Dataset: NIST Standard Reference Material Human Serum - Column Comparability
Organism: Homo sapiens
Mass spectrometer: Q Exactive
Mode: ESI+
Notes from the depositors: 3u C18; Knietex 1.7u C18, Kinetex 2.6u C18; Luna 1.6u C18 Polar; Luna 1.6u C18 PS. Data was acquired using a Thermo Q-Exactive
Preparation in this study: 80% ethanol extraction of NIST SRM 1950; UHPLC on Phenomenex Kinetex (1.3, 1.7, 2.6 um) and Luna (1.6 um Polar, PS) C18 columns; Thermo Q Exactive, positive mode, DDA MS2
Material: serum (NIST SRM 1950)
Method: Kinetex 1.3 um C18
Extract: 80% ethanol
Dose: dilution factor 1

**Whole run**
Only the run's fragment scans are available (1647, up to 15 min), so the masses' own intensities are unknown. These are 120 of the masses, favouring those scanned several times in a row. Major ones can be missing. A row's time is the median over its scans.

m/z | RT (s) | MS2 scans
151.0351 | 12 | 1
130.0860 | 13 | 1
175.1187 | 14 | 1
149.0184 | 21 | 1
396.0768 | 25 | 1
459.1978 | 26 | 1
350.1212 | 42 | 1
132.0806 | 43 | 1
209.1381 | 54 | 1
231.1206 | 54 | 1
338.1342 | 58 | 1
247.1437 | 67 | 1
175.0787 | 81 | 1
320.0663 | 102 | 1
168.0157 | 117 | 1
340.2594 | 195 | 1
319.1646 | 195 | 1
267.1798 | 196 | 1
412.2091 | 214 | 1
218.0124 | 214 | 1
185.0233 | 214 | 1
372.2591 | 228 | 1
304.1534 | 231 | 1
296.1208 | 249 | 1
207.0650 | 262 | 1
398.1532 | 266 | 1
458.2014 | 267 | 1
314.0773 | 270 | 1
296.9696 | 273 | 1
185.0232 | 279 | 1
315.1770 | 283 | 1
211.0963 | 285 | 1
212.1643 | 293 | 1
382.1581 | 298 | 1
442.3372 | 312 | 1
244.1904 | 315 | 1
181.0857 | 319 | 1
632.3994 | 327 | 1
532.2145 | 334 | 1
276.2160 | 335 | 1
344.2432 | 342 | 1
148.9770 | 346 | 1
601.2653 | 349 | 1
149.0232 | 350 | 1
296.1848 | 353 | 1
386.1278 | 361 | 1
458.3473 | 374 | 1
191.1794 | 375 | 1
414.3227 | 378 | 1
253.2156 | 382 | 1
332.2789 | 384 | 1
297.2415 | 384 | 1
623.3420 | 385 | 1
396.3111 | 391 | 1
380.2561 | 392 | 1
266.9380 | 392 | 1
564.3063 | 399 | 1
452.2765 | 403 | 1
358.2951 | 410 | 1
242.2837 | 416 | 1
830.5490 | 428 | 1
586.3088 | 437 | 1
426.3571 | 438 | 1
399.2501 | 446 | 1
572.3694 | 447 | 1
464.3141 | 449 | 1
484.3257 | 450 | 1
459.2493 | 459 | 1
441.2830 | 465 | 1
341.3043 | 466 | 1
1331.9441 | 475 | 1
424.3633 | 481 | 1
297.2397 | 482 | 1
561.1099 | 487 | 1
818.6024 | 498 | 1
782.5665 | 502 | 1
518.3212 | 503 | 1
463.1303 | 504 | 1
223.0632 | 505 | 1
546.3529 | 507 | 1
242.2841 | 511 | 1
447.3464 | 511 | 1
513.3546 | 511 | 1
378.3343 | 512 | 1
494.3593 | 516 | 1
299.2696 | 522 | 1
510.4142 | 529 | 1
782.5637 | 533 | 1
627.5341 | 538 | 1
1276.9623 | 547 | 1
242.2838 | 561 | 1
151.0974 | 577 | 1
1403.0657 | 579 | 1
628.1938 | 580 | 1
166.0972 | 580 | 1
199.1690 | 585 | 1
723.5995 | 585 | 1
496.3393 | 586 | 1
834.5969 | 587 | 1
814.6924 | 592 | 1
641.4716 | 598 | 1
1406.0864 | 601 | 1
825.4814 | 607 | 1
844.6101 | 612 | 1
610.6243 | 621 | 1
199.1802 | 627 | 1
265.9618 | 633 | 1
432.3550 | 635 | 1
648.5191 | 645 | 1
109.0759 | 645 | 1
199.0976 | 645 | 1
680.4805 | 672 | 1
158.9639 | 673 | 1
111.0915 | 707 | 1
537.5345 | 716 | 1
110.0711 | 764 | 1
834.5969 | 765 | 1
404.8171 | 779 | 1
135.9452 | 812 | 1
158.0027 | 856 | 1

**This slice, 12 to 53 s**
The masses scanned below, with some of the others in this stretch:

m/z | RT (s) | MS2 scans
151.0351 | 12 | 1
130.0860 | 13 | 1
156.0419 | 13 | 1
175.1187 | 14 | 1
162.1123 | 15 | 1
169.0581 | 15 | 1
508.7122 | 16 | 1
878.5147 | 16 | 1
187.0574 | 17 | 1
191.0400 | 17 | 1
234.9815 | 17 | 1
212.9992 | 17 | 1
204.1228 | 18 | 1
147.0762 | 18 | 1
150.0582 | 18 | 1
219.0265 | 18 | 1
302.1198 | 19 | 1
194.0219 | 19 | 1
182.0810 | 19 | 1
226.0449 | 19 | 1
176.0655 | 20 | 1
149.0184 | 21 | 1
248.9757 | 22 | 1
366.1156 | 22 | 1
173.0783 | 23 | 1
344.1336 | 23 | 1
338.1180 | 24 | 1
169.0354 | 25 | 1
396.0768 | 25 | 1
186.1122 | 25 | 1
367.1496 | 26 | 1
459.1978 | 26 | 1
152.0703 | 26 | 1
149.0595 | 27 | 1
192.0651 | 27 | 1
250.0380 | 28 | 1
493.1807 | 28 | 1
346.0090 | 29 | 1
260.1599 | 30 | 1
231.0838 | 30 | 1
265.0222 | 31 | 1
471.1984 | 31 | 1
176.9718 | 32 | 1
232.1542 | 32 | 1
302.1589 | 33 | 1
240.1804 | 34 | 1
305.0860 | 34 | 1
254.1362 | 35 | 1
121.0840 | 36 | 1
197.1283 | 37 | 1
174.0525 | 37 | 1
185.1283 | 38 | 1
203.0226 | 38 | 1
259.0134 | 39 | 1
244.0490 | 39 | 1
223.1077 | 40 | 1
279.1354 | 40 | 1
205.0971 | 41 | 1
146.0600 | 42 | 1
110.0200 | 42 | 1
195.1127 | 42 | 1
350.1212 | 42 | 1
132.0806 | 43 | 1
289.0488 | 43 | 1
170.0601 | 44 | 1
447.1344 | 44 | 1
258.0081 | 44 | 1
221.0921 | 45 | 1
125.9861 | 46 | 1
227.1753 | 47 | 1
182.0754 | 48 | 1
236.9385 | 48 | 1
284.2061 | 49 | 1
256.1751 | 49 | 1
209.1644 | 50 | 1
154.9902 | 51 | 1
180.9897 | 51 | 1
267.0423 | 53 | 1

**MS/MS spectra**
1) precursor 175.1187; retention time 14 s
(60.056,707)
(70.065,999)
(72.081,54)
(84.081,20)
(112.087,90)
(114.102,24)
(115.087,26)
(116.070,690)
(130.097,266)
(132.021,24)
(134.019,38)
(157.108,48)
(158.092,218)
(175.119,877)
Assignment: C6H14N4O2, seen as [M+H]+. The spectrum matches Arginine, N=C(N)NCCCC(N)C(=O)O (MSI level 2). (Carboxylic acids and derivatives).
Peaks:
175.119 C6H15N4O2+ precursor
158.092 C6H12N3O2+
157.108 C6H13N4O+
130.097 C5H12N3O+
116.070 C5H10NO2+ (piece *CCCC(N)C(=O)O)
115.087 C5H11N2O+
114.102 C5H12N3+
112.087 C5H10N3+
72.081 C4H10N+
70.065 C4H8N+

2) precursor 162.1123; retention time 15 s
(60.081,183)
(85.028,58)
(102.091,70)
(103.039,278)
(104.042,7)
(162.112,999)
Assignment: Ion formula C7H16NO3+; adduct and structure open. Estimated probability 1.00.
Peaks:
162.112 C7H16NO3+ precursor
103.039 C4H7O3+
102.091 C5H12NO+
85.028 C4H5O2+
60.081 C3H10N+

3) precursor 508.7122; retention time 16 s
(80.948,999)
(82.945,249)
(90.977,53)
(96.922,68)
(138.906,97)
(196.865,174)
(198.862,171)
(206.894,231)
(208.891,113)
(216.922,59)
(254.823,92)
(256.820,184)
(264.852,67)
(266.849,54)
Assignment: Reads as inorganic or metal-containing ion. Estimated probability 0.80.

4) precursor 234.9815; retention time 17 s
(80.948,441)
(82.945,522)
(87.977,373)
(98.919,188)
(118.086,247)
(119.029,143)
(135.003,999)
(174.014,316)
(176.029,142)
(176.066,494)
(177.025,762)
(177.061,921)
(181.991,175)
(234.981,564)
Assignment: No confident formula. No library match.

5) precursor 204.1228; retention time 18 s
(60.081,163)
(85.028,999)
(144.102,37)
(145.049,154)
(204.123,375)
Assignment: Ion formula C9H18NO4+; adduct and structure open. Estimated probability 1.00. Class: Carboxylic acids and derivatives.
Peaks:
204.123 C9H18NO4+ precursor
145.049 C6H9O4+
85.028 C4H5O2+
60.081 C3H10N+

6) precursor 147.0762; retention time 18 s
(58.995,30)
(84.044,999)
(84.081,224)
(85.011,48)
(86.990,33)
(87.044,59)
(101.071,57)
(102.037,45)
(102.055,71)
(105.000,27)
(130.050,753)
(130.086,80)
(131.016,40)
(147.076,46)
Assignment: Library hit: Glutamine; C5H10N2O3; [M+H]+; N=C(O)CCC(N)C(=O)O. Class: Organic acids and derivatives / Carboxylic acids and derivatives.
Peaks:
147.076 C5H11N2O3+ precursor
130.050 C5H8NO3+
102.055 C4H8NO2+
101.071 C4H9N2O+
84.044 C4H6NO+

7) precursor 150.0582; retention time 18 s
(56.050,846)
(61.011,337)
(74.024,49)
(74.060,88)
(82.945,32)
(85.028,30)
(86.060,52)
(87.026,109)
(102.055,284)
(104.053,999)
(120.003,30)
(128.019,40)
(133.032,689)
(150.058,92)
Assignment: Putatively Methionine (C5H11NO2S, [M+H]+): O=C(O)C(N)CCSC. (Carboxylic acids and derivatives).
Peaks:
150.058 C5H12NO2S+ precursor
133.032 C5H9O2S+
104.053 C4H10NS+
102.055 C4H8NO2+
87.026 C4H7S+
85.028 C4H5O2+
74.060 C3H8NO+
74.024 C2H4NO2+
61.011 C2H5S+
56.050 C3H6N+

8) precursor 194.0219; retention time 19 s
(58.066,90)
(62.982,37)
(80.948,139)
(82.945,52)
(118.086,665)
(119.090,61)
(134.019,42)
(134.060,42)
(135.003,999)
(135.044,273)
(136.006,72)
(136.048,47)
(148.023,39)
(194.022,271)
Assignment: Appears at about the same time as scan 7, and the two masses fit one molecule, C5H11NO2S, as [M+H]+ there and [M+2Na-H]+ here. From this scan alone: Small ions: 58.066 C3H8N+. No confident formula. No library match.

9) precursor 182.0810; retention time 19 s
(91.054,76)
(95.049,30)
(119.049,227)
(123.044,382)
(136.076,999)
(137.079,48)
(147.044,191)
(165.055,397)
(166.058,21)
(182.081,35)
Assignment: Level 2: Tyrosine | C9H11NO3 | [M+H]+ | NC(Cc1ccc(O)cc1)C(=O)O.
Peaks:
182.081 C9H12NO3+ precursor
165.055 C9H9O3+
147.044 C9H7O2+
136.076 C8H10NO+
123.044 C7H7O2+
119.049 C8H7O+
95.049 C6H7O+
91.054 C7H7+

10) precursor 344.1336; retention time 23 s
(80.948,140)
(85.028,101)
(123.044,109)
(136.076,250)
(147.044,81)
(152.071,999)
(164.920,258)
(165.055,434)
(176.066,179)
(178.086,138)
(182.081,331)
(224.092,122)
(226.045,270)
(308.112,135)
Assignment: Likely formula C15H21NO8 ([M+H]+, ion C15H22NO8+). Estimated probability 0.93.
Peaks:
308.112 C15H18NO6+
224.092 C11H14NO4+
182.081 C9H12NO3+
178.086 C10H12NO2+
165.055 C9H9O3+
152.071 C8H10NO2+
147.044 C9H7O2+
136.076 C8H10NO+
123.044 C7H7O2+
85.028 C4H5O2+
Ranked candidates for C15H21NO8 [M+H]+:
O=C(O)C(Cc1ccc(O)cc1)NC1OC(CO)C(O)C(O)C1O (0.29)
O=CC(NC(Cc1ccc(O)cc1)C(=O)O)C(O)C(O)C(O)CO (in silico) (0.05)
N-(1-deoxy-fructopyranos-1-yl)-tyrosine betaine, O=C(O)C(Cc1ccc(O)cc1)NCC1(O)OCC(O)C(O)C1O (0.05)
O=C(O)C(Cc1ccc(O)cc1)NC1(CO)OC(CO)C(O)C1O (0.03)
not listed (0.58)

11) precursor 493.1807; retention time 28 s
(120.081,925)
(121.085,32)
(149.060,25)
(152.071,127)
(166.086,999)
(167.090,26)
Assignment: Likely NC(Cc1cnc[nH]1)C(=O)NC(Cc1c[nH]c2ccccc12)C(=O)NC(CCC(=O)O)C(=O)O or a close isomer (C22H26N6O6, [M+Na]+). Estimated probability 0.71. Class: Polypeptides. This ion alone may not settle the call.
Peaks:
166.086 C9H12NO2+
152.071 C8H10NO2+
120.081 C8H10N+

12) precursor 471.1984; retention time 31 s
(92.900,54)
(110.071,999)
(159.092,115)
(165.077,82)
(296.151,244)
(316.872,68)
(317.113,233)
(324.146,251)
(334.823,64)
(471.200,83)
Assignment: Appears at about the same time as scan 11, and the two masses fit one molecule, C22H26N6O6, as [M+Na]+ there and [M+H]+ here. Likely NC(Cc1cnc[nH]1)C(=O)NC(Cc1c[nH]c2ccccc12)C(=O)NC(CCC(=O)O)C(=O)O or a close isomer (C22H26N6O6, [M+H]+). Estimated probability 0.75. Class: Polypeptides.
Peaks:
471.200 C22H27N6O6+ precursor
324.146 C17H18N5O2+
317.113 C16H17N2O5+
296.151 C16H18N5O+
165.077 C7H9N4O+
159.092 C10H11N2+
110.071 C5H8N3+

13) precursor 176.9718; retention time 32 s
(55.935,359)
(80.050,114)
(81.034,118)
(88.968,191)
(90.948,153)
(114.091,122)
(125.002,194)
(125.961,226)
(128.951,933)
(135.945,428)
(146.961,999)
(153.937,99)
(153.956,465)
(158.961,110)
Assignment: Reads as inorganic or metal-containing ion. Estimated probability 0.80.

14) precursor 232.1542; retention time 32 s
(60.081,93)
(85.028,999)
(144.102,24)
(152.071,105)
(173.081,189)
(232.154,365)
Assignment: CAR 4:0, C11H21NO4, [M+H]+; acylcarnitine by its class-specific fragments.
Peaks:
232.154 C11H22NO4+ precursor
173.081 C8H13O4+
152.071 C8H10NO2+
85.028 C4H5O2+
60.081 C3H10N+

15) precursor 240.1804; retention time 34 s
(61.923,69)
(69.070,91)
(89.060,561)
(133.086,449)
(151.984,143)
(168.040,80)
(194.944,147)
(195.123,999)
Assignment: Tentatively 3,6,9,12-Tetraoxatetradecan-1-ol, CCOCCOCCOCCOCCO (C10H22O5, [M+NH4]+). Estimated probability 0.60. Class: Organooxygen compounds.
Peaks:
195.123 C8H19O5+
89.060 C4H9O2+
69.070 C5H9+
Ranked candidates for C10H22O5 [M+NH4]+:
3,6,9,12-Tetraoxatetradecan-1-ol, CCOCCOCCOCCOCCO (0.60)
not listed (0.40)

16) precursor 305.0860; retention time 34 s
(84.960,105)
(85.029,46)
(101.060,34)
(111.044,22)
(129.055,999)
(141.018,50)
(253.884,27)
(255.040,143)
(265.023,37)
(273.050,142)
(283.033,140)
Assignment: Likely formula C12H16O9 ([M+H]+, ion C12H17O9+). Estimated probability 0.79.
Peaks:
141.018 C6H5O4+
129.055 C6H9O3+
85.029 C4H5O2+
Ranked candidates for C12H16O9 [M+H]+:
CC1=C(OC2OC(C(=O)O)C(O)C(O)C2O)C(=O)C(C)O1 (in silico) (0.14)
not listed (0.86)

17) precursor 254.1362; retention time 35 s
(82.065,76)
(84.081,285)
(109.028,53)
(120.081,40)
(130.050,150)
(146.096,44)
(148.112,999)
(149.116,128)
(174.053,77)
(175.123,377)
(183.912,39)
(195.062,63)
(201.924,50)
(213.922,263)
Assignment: Appears at about the same time as scan 14, and together they fit one molecule, C11H21NO4, as [M+H]+ there and [M+Na]+ here. A weak lead: CAR 4:0, C11H21NO4, [M+Na]+. This ion alone may not settle the call. Estimated probability 0.64.
Peaks:
195.062 C8H12NaO4+
148.112 C10H14N+
146.096 C10H12N+
130.050 C5H8NO3+
120.081 C8H10N+
109.028 C6H5O2+
84.081 C5H10N+
82.065 C5H8N+

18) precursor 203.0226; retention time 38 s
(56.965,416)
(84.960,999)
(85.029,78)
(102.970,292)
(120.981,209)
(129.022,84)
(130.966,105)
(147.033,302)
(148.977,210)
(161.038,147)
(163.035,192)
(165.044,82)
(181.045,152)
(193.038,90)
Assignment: Likely calcium adduct ion: CaC6H11O5+. Estimated probability 0.87.

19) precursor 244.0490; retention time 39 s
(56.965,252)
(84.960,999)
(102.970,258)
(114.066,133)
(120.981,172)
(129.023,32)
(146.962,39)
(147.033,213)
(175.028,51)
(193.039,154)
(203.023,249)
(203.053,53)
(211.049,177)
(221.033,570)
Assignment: Likely calcium adduct ion: CaC8H14NO5+. Estimated probability 0.68.

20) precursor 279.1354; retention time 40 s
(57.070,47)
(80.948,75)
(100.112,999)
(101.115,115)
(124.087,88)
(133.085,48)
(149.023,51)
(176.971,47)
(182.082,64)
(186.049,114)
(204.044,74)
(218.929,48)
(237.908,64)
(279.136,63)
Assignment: Small ions: 124.087 C6H10N3+, 100.112 C6H14N+. No confident formula. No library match.

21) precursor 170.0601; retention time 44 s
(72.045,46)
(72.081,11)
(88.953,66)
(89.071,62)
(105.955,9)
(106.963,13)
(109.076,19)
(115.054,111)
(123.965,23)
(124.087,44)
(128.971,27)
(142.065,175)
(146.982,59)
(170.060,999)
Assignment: [M+H-H2O]+ of C11H9NO2; a weak lead is Indoleacrylic acid, O=C(O)C=Cc1c[nH]c2ccccc12 or something close to it.

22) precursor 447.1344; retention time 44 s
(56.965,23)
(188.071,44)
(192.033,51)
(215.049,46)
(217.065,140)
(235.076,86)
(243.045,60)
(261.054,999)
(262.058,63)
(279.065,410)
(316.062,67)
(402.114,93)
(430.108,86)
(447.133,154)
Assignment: Formula candidates: C23H22F3N2O2S+ 0.65. Top candidate: [M+H]+ of C23H21F3N2O2S. Assuming C23H22F3N2O2S+: assigned product ions: 430.108 C23H19F3NO2S+, 402.114 C22H19F3NOS+, 316.062 C14H13F3NO2S+, 243.045 C12H10F3S+. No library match.

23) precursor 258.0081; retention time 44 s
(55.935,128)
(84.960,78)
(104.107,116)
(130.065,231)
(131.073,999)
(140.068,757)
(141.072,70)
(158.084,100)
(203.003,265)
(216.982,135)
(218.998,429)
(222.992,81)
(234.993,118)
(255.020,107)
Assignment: Likely iron adduct ion: FeC11H10N2O2+. Estimated probability 0.83.

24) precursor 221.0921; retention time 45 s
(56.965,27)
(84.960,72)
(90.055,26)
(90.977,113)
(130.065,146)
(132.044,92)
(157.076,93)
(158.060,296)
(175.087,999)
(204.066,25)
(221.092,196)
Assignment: Tentatively Oxindolylalanine, NC(CC1C(=O)Nc2ccccc21)C(=O)O (C11H12N2O3, [M+H]+). Estimated probability 0.63.
Peaks:
221.092 C11H13N2O3+ precursor
175.087 C10H11N2O+
158.060 C10H8NO+
157.076 C10H9N2+
132.044 C8H6NO+
130.065 C9H8N+
Ranked candidates for C11H12N2O3 [M+H]+:
Oxindolylalanine, NC(CC1C(=O)Nc2ccccc21)C(=O)O (0.63)
O=C(O)C1CC2c3ccccc3NOC2N1 (0.04)
2-(3-amino-2-oxo-3,4-dihydro-1H-quinolin-4-yl)acetic acid, NC1C(=O)Nc2ccccc2C1CC(=O)O (0.04)
O=C(O)C1CC2(O)c3ccccc3NC2N1 (0.03)
not listed (0.26)

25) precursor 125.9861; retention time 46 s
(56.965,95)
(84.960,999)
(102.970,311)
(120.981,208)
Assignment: Likely calcium adduct ion: CaC3H4NO2+. Estimated probability 0.65.

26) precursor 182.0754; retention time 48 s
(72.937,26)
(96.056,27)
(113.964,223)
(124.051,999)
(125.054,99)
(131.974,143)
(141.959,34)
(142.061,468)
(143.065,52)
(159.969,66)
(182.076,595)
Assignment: No confident formula. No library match.

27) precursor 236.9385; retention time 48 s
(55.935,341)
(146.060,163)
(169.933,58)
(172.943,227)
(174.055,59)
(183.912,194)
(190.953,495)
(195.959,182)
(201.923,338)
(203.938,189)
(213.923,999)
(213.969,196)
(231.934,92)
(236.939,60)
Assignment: Reads as inorganic or metal-containing ion. Estimated probability 0.80.

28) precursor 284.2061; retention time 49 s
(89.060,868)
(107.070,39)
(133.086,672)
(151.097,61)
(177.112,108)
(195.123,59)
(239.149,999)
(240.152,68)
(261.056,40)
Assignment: Tentatively 3,6,9,12,15-Pentaoxaheptadecan-1-ol, CCOCCOCCOCCOCCOCCO (C12H26O6, [M+NH4]+). Estimated probability 0.55. Class: Organooxygen compounds.
Peaks:
239.149 C10H23O6+
195.123 C8H19O5+
151.097 C6H15O4+
133.086 C6H13O3+
89.060 C4H9O2+
Ranked candidates for C12H26O6 [M+NH4]+:
3,6,9,12,15-Pentaoxaheptadecan-1-ol, CCOCCOCCOCCOCCOCCO (0.55)
not listed (0.45)

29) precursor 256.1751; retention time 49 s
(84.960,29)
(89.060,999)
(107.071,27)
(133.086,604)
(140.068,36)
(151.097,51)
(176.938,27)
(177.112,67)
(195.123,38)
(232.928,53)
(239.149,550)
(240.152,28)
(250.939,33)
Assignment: Likely pentaethylene glycol, OCCOCCOCCOCCOCCO or a close isomer (C10H22O6, [M+NH4]+). Estimated probability 0.74. Class: Organooxygen compounds.
Peaks:
239.149 C10H23O6+
177.112 C8H17O4+
151.097 C6H15O4+
133.086 C6H13O3+
89.060 C4H9O2+
Ranked candidates for C10H22O6 [M+NH4]+:
pentaethylene glycol, OCCOCCOCCOCCOCCO (0.45)
not listed (0.55)

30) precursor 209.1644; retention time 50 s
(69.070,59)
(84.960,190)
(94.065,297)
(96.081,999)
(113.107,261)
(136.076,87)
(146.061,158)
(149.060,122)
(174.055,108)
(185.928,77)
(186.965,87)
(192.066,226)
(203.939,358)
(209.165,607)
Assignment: Tentative composition C12H21N2O+. Estimated probability 0.77.
Peaks:
209.165 C12H21N2O+ precursor
136.076 C8H10NO+
113.107 C6H13N2+
96.081 C6H10N+
94.065 C6H8N+
69.070 C5H9+
Ranked candidates for C12H20N2O [M+H]+:
Ammodendrine, CC(=O)N1C=C(C2CCCCN2)CCC1 (0.10)
CC(C)=CCN1CC2CCC(C1=O)N2C (0.04)
not listed (0.86)

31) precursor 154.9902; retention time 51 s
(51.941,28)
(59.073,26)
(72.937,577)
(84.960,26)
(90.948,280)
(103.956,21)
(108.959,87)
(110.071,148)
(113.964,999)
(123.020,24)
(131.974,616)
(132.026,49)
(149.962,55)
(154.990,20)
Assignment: Reads as inorganic or metal-containing ion. Estimated probability 0.80.

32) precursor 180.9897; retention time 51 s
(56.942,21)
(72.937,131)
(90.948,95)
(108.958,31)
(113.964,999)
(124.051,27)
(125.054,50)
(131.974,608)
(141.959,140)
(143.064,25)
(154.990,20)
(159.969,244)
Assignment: Reads as inorganic or metal-containing ion. Estimated probability 0.80.

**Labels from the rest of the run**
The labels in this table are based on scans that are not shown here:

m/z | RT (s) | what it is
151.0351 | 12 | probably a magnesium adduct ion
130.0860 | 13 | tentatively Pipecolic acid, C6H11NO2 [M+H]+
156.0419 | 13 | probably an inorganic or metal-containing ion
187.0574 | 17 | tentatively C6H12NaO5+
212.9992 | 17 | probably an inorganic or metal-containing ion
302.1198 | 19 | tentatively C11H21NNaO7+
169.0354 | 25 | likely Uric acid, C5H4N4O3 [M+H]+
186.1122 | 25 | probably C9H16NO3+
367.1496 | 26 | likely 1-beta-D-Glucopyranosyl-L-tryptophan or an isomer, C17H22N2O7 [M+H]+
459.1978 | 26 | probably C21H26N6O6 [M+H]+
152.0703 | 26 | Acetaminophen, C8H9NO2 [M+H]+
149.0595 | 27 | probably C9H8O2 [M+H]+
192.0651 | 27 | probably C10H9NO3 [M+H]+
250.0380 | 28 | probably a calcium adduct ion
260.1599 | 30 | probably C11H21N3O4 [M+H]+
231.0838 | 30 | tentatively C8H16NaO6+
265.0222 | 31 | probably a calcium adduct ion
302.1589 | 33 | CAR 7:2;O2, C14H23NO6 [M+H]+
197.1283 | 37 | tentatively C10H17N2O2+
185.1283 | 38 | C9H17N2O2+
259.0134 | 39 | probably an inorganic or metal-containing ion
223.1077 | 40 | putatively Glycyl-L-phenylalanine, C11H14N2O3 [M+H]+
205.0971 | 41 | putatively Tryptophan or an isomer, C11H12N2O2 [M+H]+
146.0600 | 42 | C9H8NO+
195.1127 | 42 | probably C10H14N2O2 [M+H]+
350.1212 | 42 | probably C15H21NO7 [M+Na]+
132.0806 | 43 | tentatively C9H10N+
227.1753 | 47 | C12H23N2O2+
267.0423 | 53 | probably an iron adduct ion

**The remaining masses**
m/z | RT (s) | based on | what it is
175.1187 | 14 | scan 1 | putatively Arginine, C6H14N4O2 [M+H]+
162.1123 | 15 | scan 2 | C7H16NO3+
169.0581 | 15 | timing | probably [M+Na]+ of the molecule that gives 147.0762 (putatively Glutamine)
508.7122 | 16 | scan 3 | probably an inorganic or metal-containing ion
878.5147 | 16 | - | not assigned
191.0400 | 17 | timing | probably [M+2Na-H]+ of the molecule that gives 147.0762 (putatively Glutamine)
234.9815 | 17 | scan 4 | not assigned
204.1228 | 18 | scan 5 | C9H18NO4+
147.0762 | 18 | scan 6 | putatively Glutamine, C5H10N2O3 [M+H]+
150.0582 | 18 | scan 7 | putatively Methionine, C5H11NO2S [M+H]+
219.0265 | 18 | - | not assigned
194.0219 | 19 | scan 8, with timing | probably [M+2Na-H]+ of the molecule that gives 150.0582 (putatively Methionine)
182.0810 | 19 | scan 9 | putatively Tyrosine, C9H11NO3 [M+H]+
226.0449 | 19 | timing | probably [M+2Na-H]+ of the molecule that gives 182.0810 (putatively Tyrosine)
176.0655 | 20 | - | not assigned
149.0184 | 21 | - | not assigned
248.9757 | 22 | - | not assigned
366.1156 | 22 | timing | probably [M+Na]+ of the molecule that gives 344.1336 (C15H21NO8)
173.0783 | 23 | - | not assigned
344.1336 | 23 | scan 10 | probably C15H21NO8 [M+H]+
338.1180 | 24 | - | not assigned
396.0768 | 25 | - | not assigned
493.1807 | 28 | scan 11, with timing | probably [M+Na]+ of the molecule that gives 471.1984 (C22H26N6O6)
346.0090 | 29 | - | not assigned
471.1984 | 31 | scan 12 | likely NC(Cc1cnc[nH]1)C(=O)NC(Cc1c[nH]c2ccccc12)C(=O)NC(CCC(=O)O)C(=O)O or an isomer, C22H26N6O6 [M+H]+
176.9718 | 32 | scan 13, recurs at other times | probably an inorganic or metal-containing ion (perhaps background, or a peak's tail)
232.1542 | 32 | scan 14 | CAR 4:0, C11H21NO4 [M+H]+
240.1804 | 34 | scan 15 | tentatively 3,6,9,12-Tetraoxatetradecan-1-ol, C10H22O5 [M+NH4]+, usually a lab contaminant
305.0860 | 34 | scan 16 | probably C12H16O9 [M+H]+
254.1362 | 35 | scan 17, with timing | probably [M+Na]+ of the molecule that gives 232.1542 (CAR 4:0)
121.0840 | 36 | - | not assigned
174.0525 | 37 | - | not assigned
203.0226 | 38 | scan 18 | probably a calcium adduct ion
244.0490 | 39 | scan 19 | probably a calcium adduct ion
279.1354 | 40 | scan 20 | not assigned
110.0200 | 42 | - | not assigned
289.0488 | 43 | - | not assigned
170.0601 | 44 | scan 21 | tentatively Indoleacrylic acid or an isomer, C11H9NO2 [M+H-H2O]+
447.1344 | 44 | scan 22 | not assigned
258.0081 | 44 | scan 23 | probably an iron adduct ion
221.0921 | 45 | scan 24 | tentatively Oxindolylalanine, C11H12N2O3 [M+H]+
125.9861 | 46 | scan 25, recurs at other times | probably a calcium adduct ion (perhaps background, or a peak's tail)
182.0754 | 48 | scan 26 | not assigned
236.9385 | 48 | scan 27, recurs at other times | probably an inorganic or metal-containing ion (perhaps background, or a peak's tail)
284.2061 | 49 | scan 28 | tentatively 3,6,9,12,15-Pentaoxaheptadecan-1-ol, C12H26O6 [M+NH4]+, usually a lab contaminant
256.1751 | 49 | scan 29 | likely pentaethylene glycol or an isomer, C10H22O6 [M+NH4]+, usually a lab contaminant
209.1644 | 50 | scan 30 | tentatively C12H21N2O+
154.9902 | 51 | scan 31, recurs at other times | probably an inorganic or metal-containing ion (perhaps background, or a peak's tail)
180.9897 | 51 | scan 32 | probably an inorganic or metal-containing ion

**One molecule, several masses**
- At 18 s, 3 masses probably come from one molecule, putatively Glutamine (C5H10N2O3): 147.0762 [M+H]+, 169.0581 [M+Na]+ and 191.0400 [M+2Na-H]+.
- At 18 s, 2 masses probably come from one molecule, putatively Methionine (C5H11NO2S): 150.0582 [M+H]+ and 194.0219 [M+2Na-H]+.
- At 19 s, 2 masses probably come from one molecule, putatively Tyrosine (C9H11NO3): 182.0810 [M+H]+ and 226.0449 [M+2Na-H]+.
- At 23 s, 2 masses probably come from one molecule, C15H21NO8: 344.1336 [M+H]+ and 366.1156 [M+Na]+.
- At 31 s, 2 masses probably come from one molecule, likely NC(Cc1cnc[nH]1)C(=O)NC(Cc1c[nH]c2ccccc12)C(=O)NC(CCC(=O)O)C(=O)O or an isomer (C22H26N6O6): 471.1984 [M+H]+ and 493.1807 [M+Na]+.
- At 32 s, 2 masses probably come from one molecule, CAR 4:0 (C11H21NO4): 232.1542 [M+H]+ and 254.1362 [M+Na]+.